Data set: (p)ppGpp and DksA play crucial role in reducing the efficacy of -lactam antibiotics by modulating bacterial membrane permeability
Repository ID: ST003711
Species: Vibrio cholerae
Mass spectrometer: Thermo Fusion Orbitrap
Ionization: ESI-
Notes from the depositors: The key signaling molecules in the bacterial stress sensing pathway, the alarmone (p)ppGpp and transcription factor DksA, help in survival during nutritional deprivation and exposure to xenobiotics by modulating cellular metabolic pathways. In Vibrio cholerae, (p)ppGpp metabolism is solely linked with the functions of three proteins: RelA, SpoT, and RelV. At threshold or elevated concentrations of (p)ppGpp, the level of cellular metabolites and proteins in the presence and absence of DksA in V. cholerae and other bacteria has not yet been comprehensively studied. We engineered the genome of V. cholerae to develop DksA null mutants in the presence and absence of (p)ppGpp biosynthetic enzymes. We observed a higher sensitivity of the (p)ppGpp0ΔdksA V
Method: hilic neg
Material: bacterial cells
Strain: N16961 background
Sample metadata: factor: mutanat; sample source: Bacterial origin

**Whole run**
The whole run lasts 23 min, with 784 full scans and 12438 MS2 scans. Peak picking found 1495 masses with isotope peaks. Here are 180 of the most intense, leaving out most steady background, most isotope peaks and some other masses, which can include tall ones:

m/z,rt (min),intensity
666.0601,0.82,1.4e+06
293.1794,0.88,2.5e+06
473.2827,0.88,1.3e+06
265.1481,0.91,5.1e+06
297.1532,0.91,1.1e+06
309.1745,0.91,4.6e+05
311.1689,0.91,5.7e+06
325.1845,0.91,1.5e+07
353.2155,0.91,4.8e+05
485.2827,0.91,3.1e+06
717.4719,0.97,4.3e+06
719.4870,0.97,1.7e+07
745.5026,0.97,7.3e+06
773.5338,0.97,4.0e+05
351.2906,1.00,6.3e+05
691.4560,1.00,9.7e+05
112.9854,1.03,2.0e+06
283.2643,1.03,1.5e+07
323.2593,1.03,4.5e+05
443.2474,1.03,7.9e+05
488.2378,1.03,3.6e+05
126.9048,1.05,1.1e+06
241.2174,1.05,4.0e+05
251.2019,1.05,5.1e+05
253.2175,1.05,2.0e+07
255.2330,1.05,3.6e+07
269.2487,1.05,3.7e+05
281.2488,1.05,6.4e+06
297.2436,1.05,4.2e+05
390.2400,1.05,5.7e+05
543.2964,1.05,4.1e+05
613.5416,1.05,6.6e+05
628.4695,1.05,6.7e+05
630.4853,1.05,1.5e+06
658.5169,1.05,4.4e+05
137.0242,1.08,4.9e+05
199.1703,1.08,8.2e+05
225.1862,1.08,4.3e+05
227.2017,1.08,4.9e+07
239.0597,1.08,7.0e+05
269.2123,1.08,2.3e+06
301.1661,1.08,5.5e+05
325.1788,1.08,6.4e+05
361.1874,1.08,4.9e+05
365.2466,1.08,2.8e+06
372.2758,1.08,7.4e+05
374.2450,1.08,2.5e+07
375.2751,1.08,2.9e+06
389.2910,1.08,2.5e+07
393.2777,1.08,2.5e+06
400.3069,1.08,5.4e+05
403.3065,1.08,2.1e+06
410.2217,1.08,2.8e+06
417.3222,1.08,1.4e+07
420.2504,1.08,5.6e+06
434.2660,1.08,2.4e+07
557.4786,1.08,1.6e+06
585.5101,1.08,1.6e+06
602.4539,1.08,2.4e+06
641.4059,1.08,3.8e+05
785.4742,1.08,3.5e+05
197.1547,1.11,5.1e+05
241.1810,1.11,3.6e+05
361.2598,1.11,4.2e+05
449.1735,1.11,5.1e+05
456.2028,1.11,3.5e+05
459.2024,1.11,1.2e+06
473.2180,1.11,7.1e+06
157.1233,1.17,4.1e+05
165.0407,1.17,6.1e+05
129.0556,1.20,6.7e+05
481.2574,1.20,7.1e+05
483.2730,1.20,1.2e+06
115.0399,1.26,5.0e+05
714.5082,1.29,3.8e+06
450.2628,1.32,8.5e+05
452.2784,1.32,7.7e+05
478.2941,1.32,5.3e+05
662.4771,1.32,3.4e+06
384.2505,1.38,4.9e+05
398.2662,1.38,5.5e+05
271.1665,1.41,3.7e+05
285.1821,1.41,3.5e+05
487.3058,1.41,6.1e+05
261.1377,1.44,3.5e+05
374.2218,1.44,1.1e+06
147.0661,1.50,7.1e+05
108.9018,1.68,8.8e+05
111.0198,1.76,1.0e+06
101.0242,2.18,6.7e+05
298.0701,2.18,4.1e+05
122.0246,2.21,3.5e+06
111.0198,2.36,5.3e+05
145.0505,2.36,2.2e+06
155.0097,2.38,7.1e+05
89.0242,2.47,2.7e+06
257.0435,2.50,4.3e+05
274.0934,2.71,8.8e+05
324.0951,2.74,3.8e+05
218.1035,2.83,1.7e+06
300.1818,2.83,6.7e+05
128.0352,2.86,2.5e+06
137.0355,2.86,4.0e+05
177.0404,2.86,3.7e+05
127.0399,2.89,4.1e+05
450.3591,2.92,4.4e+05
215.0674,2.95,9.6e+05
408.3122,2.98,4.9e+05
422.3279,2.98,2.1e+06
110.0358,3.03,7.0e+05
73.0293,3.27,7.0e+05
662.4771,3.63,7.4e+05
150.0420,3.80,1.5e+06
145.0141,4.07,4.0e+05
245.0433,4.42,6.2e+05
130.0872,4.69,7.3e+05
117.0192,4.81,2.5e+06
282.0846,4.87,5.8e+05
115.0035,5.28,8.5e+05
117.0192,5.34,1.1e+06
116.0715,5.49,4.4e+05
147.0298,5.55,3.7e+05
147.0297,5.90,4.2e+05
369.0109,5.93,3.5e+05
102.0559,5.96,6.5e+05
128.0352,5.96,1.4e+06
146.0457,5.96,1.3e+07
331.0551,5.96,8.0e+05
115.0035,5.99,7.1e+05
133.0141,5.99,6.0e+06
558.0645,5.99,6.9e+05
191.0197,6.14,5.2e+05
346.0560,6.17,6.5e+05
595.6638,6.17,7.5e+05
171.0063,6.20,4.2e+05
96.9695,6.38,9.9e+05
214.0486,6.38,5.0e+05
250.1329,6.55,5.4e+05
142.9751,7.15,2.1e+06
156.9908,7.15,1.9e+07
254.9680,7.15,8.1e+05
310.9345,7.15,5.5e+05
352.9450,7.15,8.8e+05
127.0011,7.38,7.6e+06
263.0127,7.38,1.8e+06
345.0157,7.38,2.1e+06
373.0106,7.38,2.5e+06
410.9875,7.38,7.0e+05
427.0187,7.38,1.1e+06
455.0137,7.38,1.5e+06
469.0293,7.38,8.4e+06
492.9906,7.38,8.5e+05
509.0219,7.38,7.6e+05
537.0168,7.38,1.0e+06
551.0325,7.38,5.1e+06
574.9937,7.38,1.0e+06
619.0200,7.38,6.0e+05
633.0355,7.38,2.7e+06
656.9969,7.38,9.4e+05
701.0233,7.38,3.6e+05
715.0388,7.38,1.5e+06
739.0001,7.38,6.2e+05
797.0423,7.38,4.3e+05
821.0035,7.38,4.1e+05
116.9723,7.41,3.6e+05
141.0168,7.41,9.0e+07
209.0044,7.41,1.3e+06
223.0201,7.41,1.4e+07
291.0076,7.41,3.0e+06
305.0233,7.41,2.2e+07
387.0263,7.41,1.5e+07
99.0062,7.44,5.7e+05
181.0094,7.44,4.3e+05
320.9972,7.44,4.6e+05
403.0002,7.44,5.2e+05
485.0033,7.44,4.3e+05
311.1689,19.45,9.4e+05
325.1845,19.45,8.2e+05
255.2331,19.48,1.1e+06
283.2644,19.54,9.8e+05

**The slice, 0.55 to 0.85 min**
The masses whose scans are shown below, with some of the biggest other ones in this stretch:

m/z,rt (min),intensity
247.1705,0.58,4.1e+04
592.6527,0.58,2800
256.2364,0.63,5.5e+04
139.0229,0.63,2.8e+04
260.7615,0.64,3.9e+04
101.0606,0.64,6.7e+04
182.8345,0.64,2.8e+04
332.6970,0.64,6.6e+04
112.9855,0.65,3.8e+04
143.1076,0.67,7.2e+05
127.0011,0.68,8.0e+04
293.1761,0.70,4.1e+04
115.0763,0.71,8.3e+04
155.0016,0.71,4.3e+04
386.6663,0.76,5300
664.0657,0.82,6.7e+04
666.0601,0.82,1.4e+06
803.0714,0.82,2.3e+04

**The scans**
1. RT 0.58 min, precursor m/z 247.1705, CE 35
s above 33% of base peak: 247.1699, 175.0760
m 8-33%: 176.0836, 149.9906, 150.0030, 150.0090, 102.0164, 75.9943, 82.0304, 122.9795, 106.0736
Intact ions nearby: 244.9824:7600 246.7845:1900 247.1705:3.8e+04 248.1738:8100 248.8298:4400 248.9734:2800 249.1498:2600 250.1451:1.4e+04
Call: C16H23O2-; most likely C16H24O2 as [M-H]-. No structure assigned.

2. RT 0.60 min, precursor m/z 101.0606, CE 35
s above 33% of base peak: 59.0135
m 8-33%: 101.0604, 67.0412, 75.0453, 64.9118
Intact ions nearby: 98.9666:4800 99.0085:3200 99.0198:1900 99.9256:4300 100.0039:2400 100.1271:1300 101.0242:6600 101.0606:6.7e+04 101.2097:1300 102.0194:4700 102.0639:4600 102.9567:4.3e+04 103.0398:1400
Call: The ion is C5H9O2-. A better scan would help confirm this.
Peaks: 101.0604: C5H9O2- precursor | 75.0453: C3H7O2- (loss of C2H2) | 59.0135: C2H3O2- (loss of C3H6)

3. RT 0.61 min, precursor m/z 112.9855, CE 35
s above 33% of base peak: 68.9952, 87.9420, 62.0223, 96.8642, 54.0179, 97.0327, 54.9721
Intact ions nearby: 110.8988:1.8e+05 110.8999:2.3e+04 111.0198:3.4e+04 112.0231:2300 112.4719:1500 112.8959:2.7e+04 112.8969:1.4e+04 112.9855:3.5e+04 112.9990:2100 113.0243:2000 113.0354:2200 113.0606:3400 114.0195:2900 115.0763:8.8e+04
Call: Tentatively Trifluoroacetic acid, O=C(O)C(F)(F)F (C2HF3O2, [M-H]-). Much of the strong signal is not assigned to this ion. The spectrum may be mixed.

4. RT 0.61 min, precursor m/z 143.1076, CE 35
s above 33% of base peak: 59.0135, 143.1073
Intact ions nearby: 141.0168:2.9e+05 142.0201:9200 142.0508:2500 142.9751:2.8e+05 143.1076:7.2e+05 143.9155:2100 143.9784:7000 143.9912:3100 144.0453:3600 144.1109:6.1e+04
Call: C8H15O2-; most likely C8H16O2 as [M-H]-. No structure assigned. A better scan would help confirm this.
Peaks: 143.1073: C8H15O2- precursor | 59.0135: C2H3O2- (loss of C6H12)
Possible structures for C8H16O2 [M-H]- (probability): Hexyl acetate, CCCCCCOC(C)=O, p=0.22 | other, p=0.78

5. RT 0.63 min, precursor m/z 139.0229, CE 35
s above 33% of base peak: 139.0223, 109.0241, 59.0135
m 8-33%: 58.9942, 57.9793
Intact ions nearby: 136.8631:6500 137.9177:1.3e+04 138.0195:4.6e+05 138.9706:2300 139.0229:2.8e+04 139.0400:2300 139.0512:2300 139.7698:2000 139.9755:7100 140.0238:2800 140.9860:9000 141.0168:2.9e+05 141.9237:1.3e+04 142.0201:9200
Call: The ion is C6H4NO3-. The selected precursor is its M+1 isotope peak.

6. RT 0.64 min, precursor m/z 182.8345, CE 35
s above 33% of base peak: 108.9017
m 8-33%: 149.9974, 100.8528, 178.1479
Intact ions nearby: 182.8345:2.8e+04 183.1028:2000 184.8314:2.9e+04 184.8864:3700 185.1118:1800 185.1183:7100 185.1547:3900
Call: Reads as inorganic or metal-containing ion.

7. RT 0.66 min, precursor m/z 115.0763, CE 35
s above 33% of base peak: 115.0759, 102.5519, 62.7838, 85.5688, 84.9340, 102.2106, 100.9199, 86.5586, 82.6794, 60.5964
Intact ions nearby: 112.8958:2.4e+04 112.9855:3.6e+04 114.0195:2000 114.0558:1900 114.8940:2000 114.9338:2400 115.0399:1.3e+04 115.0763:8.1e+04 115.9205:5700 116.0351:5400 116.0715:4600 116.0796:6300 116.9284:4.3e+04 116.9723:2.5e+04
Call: Tentative composition C6H11O2-. A better scan would help confirm this. Much of the strong signal is not assigned to this ion.

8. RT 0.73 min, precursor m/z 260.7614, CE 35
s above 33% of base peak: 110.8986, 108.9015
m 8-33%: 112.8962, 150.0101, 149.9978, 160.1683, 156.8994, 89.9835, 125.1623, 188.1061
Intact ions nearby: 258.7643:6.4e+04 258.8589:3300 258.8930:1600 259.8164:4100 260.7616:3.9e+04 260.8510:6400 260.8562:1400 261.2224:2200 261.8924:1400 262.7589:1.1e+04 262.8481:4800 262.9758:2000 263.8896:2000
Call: Reads as inorganic or metal-containing ion.

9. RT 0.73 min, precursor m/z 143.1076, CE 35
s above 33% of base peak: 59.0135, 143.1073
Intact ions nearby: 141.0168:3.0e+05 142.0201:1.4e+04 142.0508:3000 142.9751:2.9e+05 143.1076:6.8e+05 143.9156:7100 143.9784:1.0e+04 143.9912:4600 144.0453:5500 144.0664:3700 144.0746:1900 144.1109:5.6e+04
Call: C8H15O2-; most likely C8H16O2 as [M-H]-. No structure assigned.
Peaks: 143.1073: C8H15O2- precursor | 59.0135: C2H3O2- (loss of C6H12)
Possible structures for C8H16O2 [M-H]- (probability): Hexyl acetate, CCCCCCOC(C)=O, p=0.25 | other, p=0.75

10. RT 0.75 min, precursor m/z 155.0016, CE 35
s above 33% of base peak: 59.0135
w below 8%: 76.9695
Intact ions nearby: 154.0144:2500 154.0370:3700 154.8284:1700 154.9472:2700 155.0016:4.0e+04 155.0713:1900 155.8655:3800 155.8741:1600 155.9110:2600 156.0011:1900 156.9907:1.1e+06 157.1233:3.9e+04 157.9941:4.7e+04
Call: Formula candidates: C3H7O5S- 0.47.

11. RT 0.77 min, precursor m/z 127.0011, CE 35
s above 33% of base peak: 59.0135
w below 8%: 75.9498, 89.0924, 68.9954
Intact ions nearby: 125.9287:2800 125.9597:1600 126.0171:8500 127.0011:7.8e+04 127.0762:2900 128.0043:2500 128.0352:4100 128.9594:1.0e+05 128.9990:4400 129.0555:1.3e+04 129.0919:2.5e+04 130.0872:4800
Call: Tentative composition C3H2F3O2-. A better scan would help confirm this. Much of the strong signal is not assigned to this ion.

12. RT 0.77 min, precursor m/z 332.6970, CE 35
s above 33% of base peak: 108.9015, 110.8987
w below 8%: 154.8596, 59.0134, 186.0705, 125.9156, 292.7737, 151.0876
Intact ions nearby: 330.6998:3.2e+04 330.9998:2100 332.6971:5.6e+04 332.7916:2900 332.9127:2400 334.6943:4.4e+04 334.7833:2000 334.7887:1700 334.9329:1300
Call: Reads as inorganic or metal-containing ion. A better scan would help confirm this.

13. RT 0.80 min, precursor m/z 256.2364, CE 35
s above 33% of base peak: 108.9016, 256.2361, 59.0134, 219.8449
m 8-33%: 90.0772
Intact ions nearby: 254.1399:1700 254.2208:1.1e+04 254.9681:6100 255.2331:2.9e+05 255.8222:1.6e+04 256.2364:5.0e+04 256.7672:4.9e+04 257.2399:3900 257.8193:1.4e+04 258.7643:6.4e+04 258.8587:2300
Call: The ion is C16H31O2-. The selected precursor is its M+1 isotope peak. The spectrum may be mixed.

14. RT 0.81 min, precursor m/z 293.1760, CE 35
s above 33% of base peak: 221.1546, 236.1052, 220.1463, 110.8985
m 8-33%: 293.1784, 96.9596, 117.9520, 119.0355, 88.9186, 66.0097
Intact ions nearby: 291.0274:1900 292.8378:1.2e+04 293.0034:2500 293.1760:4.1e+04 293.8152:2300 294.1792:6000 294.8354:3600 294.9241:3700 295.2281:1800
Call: The ion is C17H25O4-. A better scan would help confirm this.
Peaks: 293.1784: C17H25O4- precursor | 236.1052: C13H16O4-• | 221.1546: C14H21O2- (loss of C3H4O2) | 220.1463: C14H20O2-• | 119.0355: C4H7O4-

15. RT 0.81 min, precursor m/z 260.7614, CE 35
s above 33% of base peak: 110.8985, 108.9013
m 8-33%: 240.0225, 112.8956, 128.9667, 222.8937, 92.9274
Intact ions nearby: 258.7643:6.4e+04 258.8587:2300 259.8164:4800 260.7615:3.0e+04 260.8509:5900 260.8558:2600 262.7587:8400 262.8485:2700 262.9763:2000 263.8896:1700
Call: Reads as inorganic or metal-containing ion. A better scan would help confirm this.

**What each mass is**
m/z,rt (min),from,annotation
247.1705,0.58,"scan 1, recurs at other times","probably C16H24O2 [M-H]- (perhaps background, or a peak's tail)"
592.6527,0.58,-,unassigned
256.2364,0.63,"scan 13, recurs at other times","perhaps an isotope peak of C16H31O2- (perhaps background, or a peak's tail)"
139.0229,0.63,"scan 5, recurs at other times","perhaps an isotope peak of C6H4NO3- (perhaps background, or a peak's tail)"
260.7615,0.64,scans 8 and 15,probably an inorganic or metal-containing ion
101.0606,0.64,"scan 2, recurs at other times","probably C5H9O2- (perhaps background, or a peak's tail)"
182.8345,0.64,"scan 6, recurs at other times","probably an inorganic or metal-containing ion (perhaps background, or a peak's tail)"
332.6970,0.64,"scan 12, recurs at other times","probably an inorganic or metal-containing ion (perhaps background, or a peak's tail)"
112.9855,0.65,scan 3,"tentatively Trifluoroacetic acid, C2HF3O2 [M-H]- (the spectrum may be mixed), usually a lab contaminant"
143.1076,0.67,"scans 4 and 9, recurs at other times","probably C8H16O2 [M-H]- (perhaps background, or a peak's tail)"
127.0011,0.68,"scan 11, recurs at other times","tentatively C3H2F3O2- (the spectrum may be mixed) (perhaps background, or a peak's tail)"
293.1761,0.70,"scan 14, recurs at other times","probably C17H25O4- (perhaps background, or a peak's tail)"
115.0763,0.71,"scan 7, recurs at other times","tentatively C6H11O2- (the spectrum may be mixed) (perhaps background, or a peak's tail)"
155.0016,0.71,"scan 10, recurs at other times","unassigned (perhaps background, or a peak's tail)"
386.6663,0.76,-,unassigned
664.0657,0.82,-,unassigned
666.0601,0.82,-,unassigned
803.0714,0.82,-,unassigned